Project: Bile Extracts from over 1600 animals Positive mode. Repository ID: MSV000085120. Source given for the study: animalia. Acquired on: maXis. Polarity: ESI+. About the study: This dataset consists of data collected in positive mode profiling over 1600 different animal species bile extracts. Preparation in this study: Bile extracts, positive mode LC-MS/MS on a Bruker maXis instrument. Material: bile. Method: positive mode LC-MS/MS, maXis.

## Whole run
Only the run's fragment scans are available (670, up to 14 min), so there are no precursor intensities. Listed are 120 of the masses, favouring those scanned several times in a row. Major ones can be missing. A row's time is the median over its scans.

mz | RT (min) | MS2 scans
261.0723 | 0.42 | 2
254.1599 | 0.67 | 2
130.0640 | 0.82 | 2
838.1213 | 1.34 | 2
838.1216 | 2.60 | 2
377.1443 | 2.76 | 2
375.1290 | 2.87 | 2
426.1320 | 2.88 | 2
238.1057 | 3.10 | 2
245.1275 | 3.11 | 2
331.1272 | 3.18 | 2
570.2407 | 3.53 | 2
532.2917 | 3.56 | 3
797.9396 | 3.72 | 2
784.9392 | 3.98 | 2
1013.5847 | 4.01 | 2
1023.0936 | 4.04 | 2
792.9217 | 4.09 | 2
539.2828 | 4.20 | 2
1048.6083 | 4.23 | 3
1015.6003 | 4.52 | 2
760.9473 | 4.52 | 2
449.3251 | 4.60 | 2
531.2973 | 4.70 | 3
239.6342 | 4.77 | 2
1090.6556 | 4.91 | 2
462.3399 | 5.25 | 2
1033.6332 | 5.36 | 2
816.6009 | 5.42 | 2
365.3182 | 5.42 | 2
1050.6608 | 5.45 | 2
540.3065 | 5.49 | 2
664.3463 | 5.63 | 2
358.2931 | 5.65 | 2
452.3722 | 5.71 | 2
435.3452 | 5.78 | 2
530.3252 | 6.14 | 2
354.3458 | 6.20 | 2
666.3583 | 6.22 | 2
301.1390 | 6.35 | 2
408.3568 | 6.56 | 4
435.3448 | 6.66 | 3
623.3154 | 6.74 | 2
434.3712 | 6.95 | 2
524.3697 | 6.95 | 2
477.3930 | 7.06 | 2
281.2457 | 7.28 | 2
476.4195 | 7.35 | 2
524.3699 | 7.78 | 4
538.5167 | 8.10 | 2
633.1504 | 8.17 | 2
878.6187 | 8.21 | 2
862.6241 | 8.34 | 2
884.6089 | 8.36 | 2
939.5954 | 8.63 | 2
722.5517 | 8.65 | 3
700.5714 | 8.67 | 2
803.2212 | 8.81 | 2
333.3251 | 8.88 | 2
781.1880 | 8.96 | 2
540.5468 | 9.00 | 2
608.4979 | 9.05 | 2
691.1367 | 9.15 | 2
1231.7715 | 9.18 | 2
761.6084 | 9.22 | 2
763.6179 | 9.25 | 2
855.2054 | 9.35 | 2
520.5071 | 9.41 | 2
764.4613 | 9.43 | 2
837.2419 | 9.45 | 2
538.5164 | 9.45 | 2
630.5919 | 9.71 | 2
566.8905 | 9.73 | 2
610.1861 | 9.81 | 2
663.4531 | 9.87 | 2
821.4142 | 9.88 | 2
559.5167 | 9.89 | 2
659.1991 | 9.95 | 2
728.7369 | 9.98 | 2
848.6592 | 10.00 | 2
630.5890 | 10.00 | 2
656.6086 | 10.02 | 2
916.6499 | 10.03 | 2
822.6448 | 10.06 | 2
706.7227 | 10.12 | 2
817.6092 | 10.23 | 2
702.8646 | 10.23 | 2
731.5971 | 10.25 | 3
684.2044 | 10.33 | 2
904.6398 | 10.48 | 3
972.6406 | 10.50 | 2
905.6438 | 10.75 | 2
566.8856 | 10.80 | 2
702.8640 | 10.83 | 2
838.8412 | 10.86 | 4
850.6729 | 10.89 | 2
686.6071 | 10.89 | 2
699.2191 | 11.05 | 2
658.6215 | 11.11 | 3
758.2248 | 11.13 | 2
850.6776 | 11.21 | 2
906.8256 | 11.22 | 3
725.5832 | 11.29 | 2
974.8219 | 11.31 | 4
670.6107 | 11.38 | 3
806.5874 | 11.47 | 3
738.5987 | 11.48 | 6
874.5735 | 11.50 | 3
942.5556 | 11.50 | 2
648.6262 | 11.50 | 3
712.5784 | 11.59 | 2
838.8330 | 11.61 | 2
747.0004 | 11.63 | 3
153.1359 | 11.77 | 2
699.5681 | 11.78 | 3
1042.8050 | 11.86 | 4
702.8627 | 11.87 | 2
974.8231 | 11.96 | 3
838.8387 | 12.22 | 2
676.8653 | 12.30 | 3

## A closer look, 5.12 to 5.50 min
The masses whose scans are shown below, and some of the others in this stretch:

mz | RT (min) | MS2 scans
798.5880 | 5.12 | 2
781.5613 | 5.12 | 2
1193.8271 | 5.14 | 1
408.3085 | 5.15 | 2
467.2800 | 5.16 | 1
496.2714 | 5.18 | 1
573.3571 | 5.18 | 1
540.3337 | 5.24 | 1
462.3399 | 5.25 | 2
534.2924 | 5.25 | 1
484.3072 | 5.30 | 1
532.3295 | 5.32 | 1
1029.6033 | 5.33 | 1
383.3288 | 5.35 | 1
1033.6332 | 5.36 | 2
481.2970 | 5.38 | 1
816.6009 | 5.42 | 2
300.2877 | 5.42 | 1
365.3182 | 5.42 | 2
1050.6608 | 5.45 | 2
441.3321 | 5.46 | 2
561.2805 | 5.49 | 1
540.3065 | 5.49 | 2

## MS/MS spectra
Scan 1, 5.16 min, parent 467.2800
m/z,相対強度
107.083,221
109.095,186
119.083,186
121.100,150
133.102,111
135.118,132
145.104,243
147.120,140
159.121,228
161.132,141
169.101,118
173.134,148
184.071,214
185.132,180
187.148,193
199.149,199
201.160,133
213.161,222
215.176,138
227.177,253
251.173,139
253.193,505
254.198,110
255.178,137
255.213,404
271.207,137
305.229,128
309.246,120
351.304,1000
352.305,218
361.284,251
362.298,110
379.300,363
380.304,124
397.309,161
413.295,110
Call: The ion is C26H43O5S+. This scan alone may not settle the call. (p = 0.95).
Peak assignments:
  379.300 C24H43OS+ (C2O4 lost)
  351.304 C23H43S+
  305.229 C20H33S+
  255.213 C16H31S+
  255.178 C15H27OS+
  253.193 C19H25+
  227.177 C17H23+
  213.161 C16H21+
  187.148 C14H19+
  185.132 C14H17+
  173.134 C10H21S+
  169.101 C13H13+
  161.132 C12H17+
  159.121 C9H19S+
  147.120 C8H19S+
  145.104 C8H17S+
  135.118 C10H15+
  133.102 C10H13+
  121.100 C9H13+
  107.083 C8H11+

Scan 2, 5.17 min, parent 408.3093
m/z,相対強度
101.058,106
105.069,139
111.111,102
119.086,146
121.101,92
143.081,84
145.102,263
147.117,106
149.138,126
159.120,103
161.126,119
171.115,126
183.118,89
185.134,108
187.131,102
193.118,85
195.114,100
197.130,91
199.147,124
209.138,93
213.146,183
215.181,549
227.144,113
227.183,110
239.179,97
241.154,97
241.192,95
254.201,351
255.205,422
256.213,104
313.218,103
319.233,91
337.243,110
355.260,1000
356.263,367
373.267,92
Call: Best ion formula, uncertain: C24H42NO4+.

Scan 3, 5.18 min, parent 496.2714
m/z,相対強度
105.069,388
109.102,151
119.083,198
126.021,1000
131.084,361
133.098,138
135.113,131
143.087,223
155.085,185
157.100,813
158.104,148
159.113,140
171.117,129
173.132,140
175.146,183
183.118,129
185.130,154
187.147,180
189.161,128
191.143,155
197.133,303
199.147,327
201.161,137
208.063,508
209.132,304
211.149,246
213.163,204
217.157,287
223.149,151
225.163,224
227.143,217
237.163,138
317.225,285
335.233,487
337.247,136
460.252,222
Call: The ion is C26H42NO6S+. (p = 1.00). Likely class: Steroids and steroid derivatives.
Peak assignments:
  460.252 C26H38NO4S+ (2 H2O lost)
  335.233 C24H31O+
  237.163 C18H21+
  225.163 C17H21+
  217.157 C15H21O+
  213.163 C16H21+
  211.149 C13H23S+
  209.132 C16H17+
  208.063 C7H14NO4S+
  201.161 C15H21+
  199.147 C15H19+
  189.161 C14H21+
  187.147 C14H19+
  185.130 C14H17+
  183.118 C11H19S+
  175.146 C13H19+
  173.132 C13H17+
  171.117 C13H15+
  157.100 C12H13+
  155.085 C12H11+
  143.087 C8H15S+
  131.084 C10H11+
  126.021 C2H8NO3S+
  119.083 C9H11+
  105.069 C8H9+

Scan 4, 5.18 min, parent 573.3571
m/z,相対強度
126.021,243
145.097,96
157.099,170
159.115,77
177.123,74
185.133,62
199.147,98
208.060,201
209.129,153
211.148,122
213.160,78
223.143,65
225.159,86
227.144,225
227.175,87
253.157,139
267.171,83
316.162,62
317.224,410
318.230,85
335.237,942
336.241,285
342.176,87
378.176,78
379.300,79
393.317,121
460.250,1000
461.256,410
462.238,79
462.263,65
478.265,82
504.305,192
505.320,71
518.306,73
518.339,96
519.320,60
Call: Best ion formula, uncertain: C29H53N2O7S+. This scan alone may not settle the call. (p = 0.63).
Peak assignments:
  519.320 C29H47N2O4S+ (3 H2O lost)
  462.263 C26H40NO4S+
  460.250 C26H38NO4S+
  227.175 C12H23N2O2+
  225.159 C12H21N2O2+
  223.143 C12H19N2O2+
  213.160 C11H21N2O2+
  199.147 C15H19+
  177.123 C7H17N2O3+
  159.115 C12H15+
  145.097 C6H13N2O2+
  126.021 C2H8NO3S+

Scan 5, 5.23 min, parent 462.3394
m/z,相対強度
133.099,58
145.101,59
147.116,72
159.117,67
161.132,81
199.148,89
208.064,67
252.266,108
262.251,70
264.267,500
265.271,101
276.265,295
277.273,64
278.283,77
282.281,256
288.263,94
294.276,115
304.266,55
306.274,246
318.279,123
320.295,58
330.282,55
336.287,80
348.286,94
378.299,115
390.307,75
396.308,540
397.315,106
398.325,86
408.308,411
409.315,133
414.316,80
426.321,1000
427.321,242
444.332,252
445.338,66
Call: C24H48NO7+; most likely C24H47NO7 as [M+H]+. No structure assigned. (p = 0.97).
Peak assignments:
  444.332 C24H46NO6+ (H2O lost)
  426.321 C24H44NO5+ (2 H2O lost)
  414.316 C23H44NO5+ (CH4O2 lost)
  409.315 C21H45O7+ (C3H3N lost)
  408.308 C24H42NO4+ (3 H2O lost)
  398.325 C23H44NO4+ (CH2O2 + H2O lost)
  396.308 C23H42NO4+
  378.299 C23H40NO3+
  348.286 C22H38NO2+
  336.287 C21H38NO2+
  320.295 C21H38NO+
  318.279 C21H36NO+
  294.276 C19H36NO+
  282.281 C18H36NO+
  278.283 C19H36N+
  264.267 C18H34N+
  252.266 C17H34N+
  199.148 C15H19+
  161.132 C12H17+
  159.117 C12H15+
  147.116 C11H15+
  145.101 C11H13+
  133.099 C10H13+
Ranked candidates for C24H47NO7 [M+H]+:
  7% CCCCCCCCCCCCCC=CC(O)C(CO)NC(C=O)C(O)C(O)C(O)CO (in silico)
  5% CCCCCCCC(CCCCCC=CC(O)C(N)CO)C1OC(CO)C(O)C(O)C1O
  4% CCCCCCCCCCCCCC=CC(O)(C(N)CO)C1OC(CO)C(O)C(O)C1O
  84% other

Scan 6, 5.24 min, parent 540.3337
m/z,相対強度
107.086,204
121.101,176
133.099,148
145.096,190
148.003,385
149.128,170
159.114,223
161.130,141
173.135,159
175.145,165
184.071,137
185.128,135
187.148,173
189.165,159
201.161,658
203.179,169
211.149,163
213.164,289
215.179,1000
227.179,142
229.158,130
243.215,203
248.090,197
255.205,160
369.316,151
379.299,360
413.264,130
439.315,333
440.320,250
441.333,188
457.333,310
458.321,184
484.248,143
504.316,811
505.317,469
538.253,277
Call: Best ion formula, uncertain: C29H50NO6S+. (p = 0.54).
Peak assignments:
  504.316 C29H46NO4S+ (2 H2O lost)
  458.321 C28H44NO4+
  440.320 C25H46NO3S+
  439.315 C29H43O3+
  413.264 C26H37O4+
  248.090 C13H14NO4+
  243.215 C15H31S+
  229.158 C16H21O+
  227.179 C17H23+
  215.179 C16H23+
  203.179 C15H23+
  201.161 C15H21+
  187.148 C14H19+
  173.135 C10H21S+
  161.130 C12H17+
  159.114 C12H15+
  133.099 C10H13+
  121.101 C9H13+
  107.086 C8H11+

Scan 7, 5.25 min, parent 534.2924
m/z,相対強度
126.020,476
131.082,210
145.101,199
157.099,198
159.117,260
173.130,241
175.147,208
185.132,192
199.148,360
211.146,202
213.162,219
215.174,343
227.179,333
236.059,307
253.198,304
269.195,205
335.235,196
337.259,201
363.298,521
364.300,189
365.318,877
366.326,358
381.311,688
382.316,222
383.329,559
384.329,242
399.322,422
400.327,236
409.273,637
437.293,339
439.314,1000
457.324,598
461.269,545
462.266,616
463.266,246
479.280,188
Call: A weak lead: LPC 16:0, C24H50NO7P, [M+K]+. Another ion of the same compound would help confirm this. (p = 0.62).
Peak assignments:
  227.179 C17H23+
  213.162 C16H21+
  199.148 C15H19+
  185.132 C14H17+
  175.147 C13H19+
  173.130 C13H17+
  159.117 C12H15+
  157.099 C12H13+
  145.101 C11H13+

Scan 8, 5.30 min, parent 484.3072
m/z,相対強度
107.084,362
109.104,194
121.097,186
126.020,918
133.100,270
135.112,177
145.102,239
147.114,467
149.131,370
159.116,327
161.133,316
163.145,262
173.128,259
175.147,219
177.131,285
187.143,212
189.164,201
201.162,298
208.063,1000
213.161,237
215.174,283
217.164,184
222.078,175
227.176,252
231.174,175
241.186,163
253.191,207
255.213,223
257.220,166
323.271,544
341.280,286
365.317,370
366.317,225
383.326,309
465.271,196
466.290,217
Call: Tentatively Taurolithocholic acid, CC(CCC(=O)NCCS(=O)(=O)O)C1CCC2C3CCC4CC(O)CCC4(C)C3CCC12C (C26H45NO5S, [M+H]+). (p = 0.54). Likely class: Steroids and steroid derivatives.
Peak assignments:
  366.317 C23H44NS+
  341.280 C24H37O+
  323.271 C24H35+
  255.213 C16H31S+
  253.191 C19H25+
  222.078 C8H16NO4S+
  213.161 C16H21+
  208.063 C7H14NO4S+
  201.162 C15H21+
  177.131 C9H21OS+
  175.147 C13H19+
  159.116 C12H15+
  149.131 C11H17+
  147.114 C11H15+
  145.102 C11H13+
  133.100 C10H13+
  126.020 C2H8NO3S+
  107.084 C8H11+
Ranked candidates for C26H45NO5S [M+H]+:
  54% Taurolithocholic acid, CC(CCC(=O)NCCS(=O)(=O)O)C1CCC2C3CCC4CC(O)CCC4(C)C3CCC12C
  4% CC(CCC(=O)NCCS(=O)(=O)O)C1CCC2C3CCC4CC(O)CCC4(C)C3CC(C)C12
  42% other

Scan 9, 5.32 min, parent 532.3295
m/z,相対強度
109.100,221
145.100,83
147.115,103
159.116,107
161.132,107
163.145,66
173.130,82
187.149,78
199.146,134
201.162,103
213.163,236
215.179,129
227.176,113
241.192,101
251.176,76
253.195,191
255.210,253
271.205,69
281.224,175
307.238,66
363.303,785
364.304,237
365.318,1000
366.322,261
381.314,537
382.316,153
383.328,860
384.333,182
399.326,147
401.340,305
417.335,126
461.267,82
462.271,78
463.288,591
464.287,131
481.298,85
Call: C27H50NO7S+; most likely C27H46O7S as [M+NH4]+. No structure assigned. (p = 0.78). Likely class: Steroids and steroid derivatives.
Peak assignments:
  461.267 C27H41O4S+
  417.335 C24H49O3S+
  401.340 C24H49O2S+
  399.326 C24H47O2S+
  383.328 C24H47OS+
  381.314 C24H45OS+
  365.318 C24H45S+
  363.303 C24H43S+
  281.224 C21H29+
  251.176 C19H23+
  241.192 C18H25+
  227.176 C17H23+
  215.179 C16H23+
  213.163 C16H21+
  201.162 C15H21+
  199.146 C15H19+
  173.130 C13H17+
  163.145 C12H19+
  161.132 C12H17+
  159.116 C12H15+
  147.115 C11H15+
  145.100 C11H13+
  109.100 C8H13+

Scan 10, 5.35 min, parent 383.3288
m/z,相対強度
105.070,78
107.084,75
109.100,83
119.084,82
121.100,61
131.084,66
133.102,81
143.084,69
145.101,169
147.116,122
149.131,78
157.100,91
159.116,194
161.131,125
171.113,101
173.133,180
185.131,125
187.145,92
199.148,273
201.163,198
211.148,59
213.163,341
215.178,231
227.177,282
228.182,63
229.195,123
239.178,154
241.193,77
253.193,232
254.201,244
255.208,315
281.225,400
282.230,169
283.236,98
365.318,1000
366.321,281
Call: The ion is C27H43O+. (p = 1.00). Likely class: Steroids and steroid derivatives. May be an in-source fragment.
Peak assignments:
  365.318 C27H41+ (H2O lost)
  281.225 C21H29+
  255.208 C19H27+
  253.193 C19H25+
  241.193 C18H25+
  239.178 C18H23+
  229.195 C17H25+
  227.177 C17H23+
  215.178 C16H23+
  213.163 C16H21+
  211.148 C16H19+
  201.163 C15H21+
  199.148 C15H19+
  187.145 C14H19+
  185.131 C14H17+
  173.133 C13H17+
  161.131 C12H17+
  159.116 C12H15+
  157.100 C12H13+
  149.131 C11H17+
  147.116 C11H15+
  145.101 C11H13+
  143.084 C11H11+
  133.102 C10H13+
  131.084 C10H11+
  121.100 C9H13+
  119.084 C9H11+
  109.100 C8H13+
  107.084 C8H11+
  105.070 C8H9+

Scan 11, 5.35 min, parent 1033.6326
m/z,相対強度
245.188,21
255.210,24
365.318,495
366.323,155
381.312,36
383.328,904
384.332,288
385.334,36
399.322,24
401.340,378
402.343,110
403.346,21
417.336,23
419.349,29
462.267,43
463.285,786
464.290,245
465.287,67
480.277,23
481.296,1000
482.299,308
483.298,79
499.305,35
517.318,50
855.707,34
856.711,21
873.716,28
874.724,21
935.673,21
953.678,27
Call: Best ion formula, uncertain: C54H97O14S2+. (p = 0.57)

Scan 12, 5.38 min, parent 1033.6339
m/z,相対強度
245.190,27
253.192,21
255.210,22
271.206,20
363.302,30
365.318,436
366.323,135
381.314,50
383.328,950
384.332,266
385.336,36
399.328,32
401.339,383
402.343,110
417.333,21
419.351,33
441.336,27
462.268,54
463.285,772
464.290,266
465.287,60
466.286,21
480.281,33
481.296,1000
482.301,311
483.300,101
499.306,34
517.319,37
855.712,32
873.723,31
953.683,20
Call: Best ion formula, uncertain: C54H97O14S2+. (p = 0.57)

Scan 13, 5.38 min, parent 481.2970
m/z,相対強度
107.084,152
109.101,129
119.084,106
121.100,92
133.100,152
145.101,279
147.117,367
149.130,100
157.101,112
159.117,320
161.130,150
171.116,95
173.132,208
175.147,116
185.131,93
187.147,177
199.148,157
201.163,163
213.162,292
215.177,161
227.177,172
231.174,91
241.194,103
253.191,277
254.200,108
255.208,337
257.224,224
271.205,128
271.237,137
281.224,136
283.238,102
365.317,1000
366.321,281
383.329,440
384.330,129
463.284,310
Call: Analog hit: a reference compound | CC(CCCC(C)(O)COS(=O)(=O)O)C1CCC2C3C(O)CC4CC(O)CCC4(C)C3CC(O)C12C | [M+H-2H2O]+ | delta -15.9949 | -O. Ion formula C27H45O5S+. The link is tentative.
Peak assignments:
  463.284 C27H43O4S+ (H2O lost)
  383.329 C27H43O+ (H2O4S lost)
  281.224 C21H29+
  257.224 C19H29+
  255.208 C19H27+
  253.191 C19H25+
  241.194 C18H25+
  227.177 C17H23+
  215.177 C16H23+
  213.162 C16H21+
  201.163 C15H21+
  199.148 C15H19+
  187.147 C14H19+
  185.131 C14H17+
  175.147 C13H19+
  173.132 C13H17+
  171.116 C13H15+
  161.130 C12H17+
  159.117 C12H15+
  157.101 C12H13+
  149.130 C11H17+
  147.117 C11H15+
  145.101 C11H13+
  133.100 C10H13+
  121.100 C9H13+
  119.084 C9H11+
  109.101 C8H13+
  107.084 C8H11+

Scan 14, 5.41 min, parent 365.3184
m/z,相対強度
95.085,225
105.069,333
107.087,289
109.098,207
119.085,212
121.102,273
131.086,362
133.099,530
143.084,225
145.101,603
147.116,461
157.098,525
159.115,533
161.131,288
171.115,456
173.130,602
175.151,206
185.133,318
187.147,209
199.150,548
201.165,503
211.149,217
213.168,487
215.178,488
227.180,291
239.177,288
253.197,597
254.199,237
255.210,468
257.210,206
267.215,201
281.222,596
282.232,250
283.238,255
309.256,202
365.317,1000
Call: Best ion formula, uncertain: C27H41+. (p = 0.79).
Peak assignments:
  365.317 precursor
  309.256 C23H33+ (C4H8 lost)
  283.238 C21H31+ (C6H10 lost)
  281.222 C21H29+ (C6H12 lost)
  255.210 C19H27+
  239.177 C18H23+
  227.180 C17H23+
  215.178 C16H23+
  201.165 C15H21+
  187.147 C14H19+
  185.133 C14H17+
  173.130 C13H17+
  171.115 C13H15+
  161.131 C12H17+
  159.115 C12H15+
  147.116 C11H15+
  145.101 C11H13+
  143.084 C11H11+
  133.099 C10H13+
  131.086 C10H11+
  121.102 C9H13+
  119.085 C9H11+
  105.069 C8H9+
  95.085 C7H11+

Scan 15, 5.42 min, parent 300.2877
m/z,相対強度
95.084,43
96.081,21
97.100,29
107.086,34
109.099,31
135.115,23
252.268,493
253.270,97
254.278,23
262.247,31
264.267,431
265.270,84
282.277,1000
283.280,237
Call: The ion is C18H38NO2+. This scan alone may not settle the call. (p = 0.93).
Peak assignments:
  282.277 C18H36NO+ (H2O lost)
  264.267 C18H34N+ (2 H2O lost)
  252.268 C17H34N+ (CH4O2 lost)
  95.084 C7H11+

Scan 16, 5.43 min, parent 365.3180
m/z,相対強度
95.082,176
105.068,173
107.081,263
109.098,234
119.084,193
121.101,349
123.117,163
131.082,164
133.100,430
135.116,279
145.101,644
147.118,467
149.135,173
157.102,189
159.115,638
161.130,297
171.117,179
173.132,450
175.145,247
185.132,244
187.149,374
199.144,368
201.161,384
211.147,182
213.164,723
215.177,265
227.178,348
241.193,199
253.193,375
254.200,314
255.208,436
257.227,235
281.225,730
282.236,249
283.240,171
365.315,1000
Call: Best ion formula, uncertain: C27H41+. May be an in-source fragment. (p = 0.79).
Peak assignments:
  365.315 precursor
  283.240 C21H31+ (C6H10 lost)
  281.225 C21H29+ (C6H12 lost)
  257.227 C19H29+
  255.208 C19H27+
  253.193 C19H25+
  241.193 C18H25+
  227.178 C17H23+
  215.177 C16H23+
  213.164 C16H21+
  211.147 C16H19+
  201.161 C15H21+
  187.149 C14H19+
  185.132 C14H17+
  173.132 C13H17+
  171.117 C13H15+
  161.130 C12H17+
  159.115 C12H15+
  157.102 C12H13+
  147.118 C11H15+
  145.101 C11H13+
  135.116 C10H15+
  133.100 C10H13+
  123.117 C9H15+
  121.101 C9H13+
  119.084 C9H11+
  105.068 C8H9+

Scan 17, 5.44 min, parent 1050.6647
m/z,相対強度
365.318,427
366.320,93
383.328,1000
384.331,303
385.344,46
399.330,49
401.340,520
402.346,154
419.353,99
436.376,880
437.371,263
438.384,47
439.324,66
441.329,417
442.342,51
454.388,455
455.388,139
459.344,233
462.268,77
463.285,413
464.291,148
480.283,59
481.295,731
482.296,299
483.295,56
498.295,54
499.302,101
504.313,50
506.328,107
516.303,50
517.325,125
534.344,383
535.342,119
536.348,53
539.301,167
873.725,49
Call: C54H100NO14S2+; most likely C27H48O7S as [2M+NH4]+. No structure assigned. Another ion of the same compound would help confirm this. (p = 0.81).
Peak assignments:
  498.295 C33H40NO3+
  454.388 C27H52NO4+
  437.371 C31H49O+
  436.376 C27H50NO3+
  399.330 C24H47O2S+

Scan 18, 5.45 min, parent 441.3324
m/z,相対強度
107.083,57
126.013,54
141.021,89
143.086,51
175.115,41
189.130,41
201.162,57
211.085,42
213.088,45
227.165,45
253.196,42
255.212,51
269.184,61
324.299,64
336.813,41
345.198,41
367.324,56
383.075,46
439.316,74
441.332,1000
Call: Best ion formula, uncertain: C27H46NaO3+. This scan alone may not settle the call.

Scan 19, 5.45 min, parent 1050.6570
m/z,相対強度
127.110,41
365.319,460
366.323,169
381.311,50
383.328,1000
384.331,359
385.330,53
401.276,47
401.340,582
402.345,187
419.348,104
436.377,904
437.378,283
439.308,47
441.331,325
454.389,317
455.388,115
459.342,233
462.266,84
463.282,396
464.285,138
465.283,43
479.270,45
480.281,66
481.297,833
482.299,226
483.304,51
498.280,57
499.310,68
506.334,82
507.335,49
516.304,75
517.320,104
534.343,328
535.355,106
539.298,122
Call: C54H100NO14S2+; most likely C27H48O7S as [2M+NH4]+. No structure assigned. Another ion of the same compound would help confirm this. (p = 0.80).
Peak assignments:
  459.342 C29H47O4+
  454.389 C27H52NO4+
  441.331 C29H45O3+
  436.377 C27H50NO3+
  419.348 C27H47O3+
  383.328 C27H43O+
  381.311 C27H41O+
  127.110 C8H15O+

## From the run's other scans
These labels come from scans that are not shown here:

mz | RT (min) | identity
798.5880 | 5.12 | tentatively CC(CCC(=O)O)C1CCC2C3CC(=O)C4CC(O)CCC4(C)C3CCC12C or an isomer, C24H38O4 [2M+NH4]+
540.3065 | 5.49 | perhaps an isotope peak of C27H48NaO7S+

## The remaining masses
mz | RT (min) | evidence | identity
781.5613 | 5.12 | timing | probably [2M+H]+ of the molecule that gives 798.5880 (C24H38O4)
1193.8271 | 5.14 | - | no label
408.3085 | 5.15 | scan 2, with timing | probably [M+NH4]+ of the molecule that gives 798.5880 (C24H38O4)
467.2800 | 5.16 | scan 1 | probably C26H43O5S+
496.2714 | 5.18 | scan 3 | C26H42NO6S+
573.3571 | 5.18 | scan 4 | tentatively C29H53N2O7S+
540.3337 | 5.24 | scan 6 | tentatively C29H50NO6S+
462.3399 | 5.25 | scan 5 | probably C24H47NO7 [M+H]+
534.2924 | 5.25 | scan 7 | tentatively LPC 16:0, C24H50NO7P [M+K]+
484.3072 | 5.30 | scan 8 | tentatively Taurolithocholic acid, C26H45NO5S [M+H]+
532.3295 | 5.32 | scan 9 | probably C27H46O7S [M+NH4]+
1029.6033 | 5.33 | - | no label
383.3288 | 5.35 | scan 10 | C27H43O+
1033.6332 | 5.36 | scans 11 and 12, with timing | probably [2M+H]+ of the molecule that gives 1050.6608 (C27H48O7S)
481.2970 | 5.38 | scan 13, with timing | probably [M+H-2H2O]+ of the molecule that gives 1050.6608 (C27H48O7S)
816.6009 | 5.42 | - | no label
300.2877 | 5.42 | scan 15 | probably C18H38NO2+
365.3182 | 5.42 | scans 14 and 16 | tentatively C27H41+
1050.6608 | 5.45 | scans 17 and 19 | probably C27H48O7S [2M+NH4]+
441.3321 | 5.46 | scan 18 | tentatively C27H46NaO3+
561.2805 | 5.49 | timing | probably [M+2Na-H]+ of the molecule that gives 1050.6608 (C27H48O7S)

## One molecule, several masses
- At 5.12 min, 3 masses probably come from one molecule, tentatively CC(CCC(=O)O)C1CCC2C3CC(=O)C4CC(O)CCC4(C)C3CCC12C or an isomer (C24H38O4): 798.5880 [2M+NH4]+, 408.3085 [M+NH4]+ and 781.5613 [2M+H]+.
- At 5.45 min, 4 masses probably come from one molecule, C27H48O7S: 1050.6608 [2M+NH4]+, 481.2970 [M+H-2H2O]+, 561.2805 [M+2Na-H]+ and 1033.6332 [2M+H]+.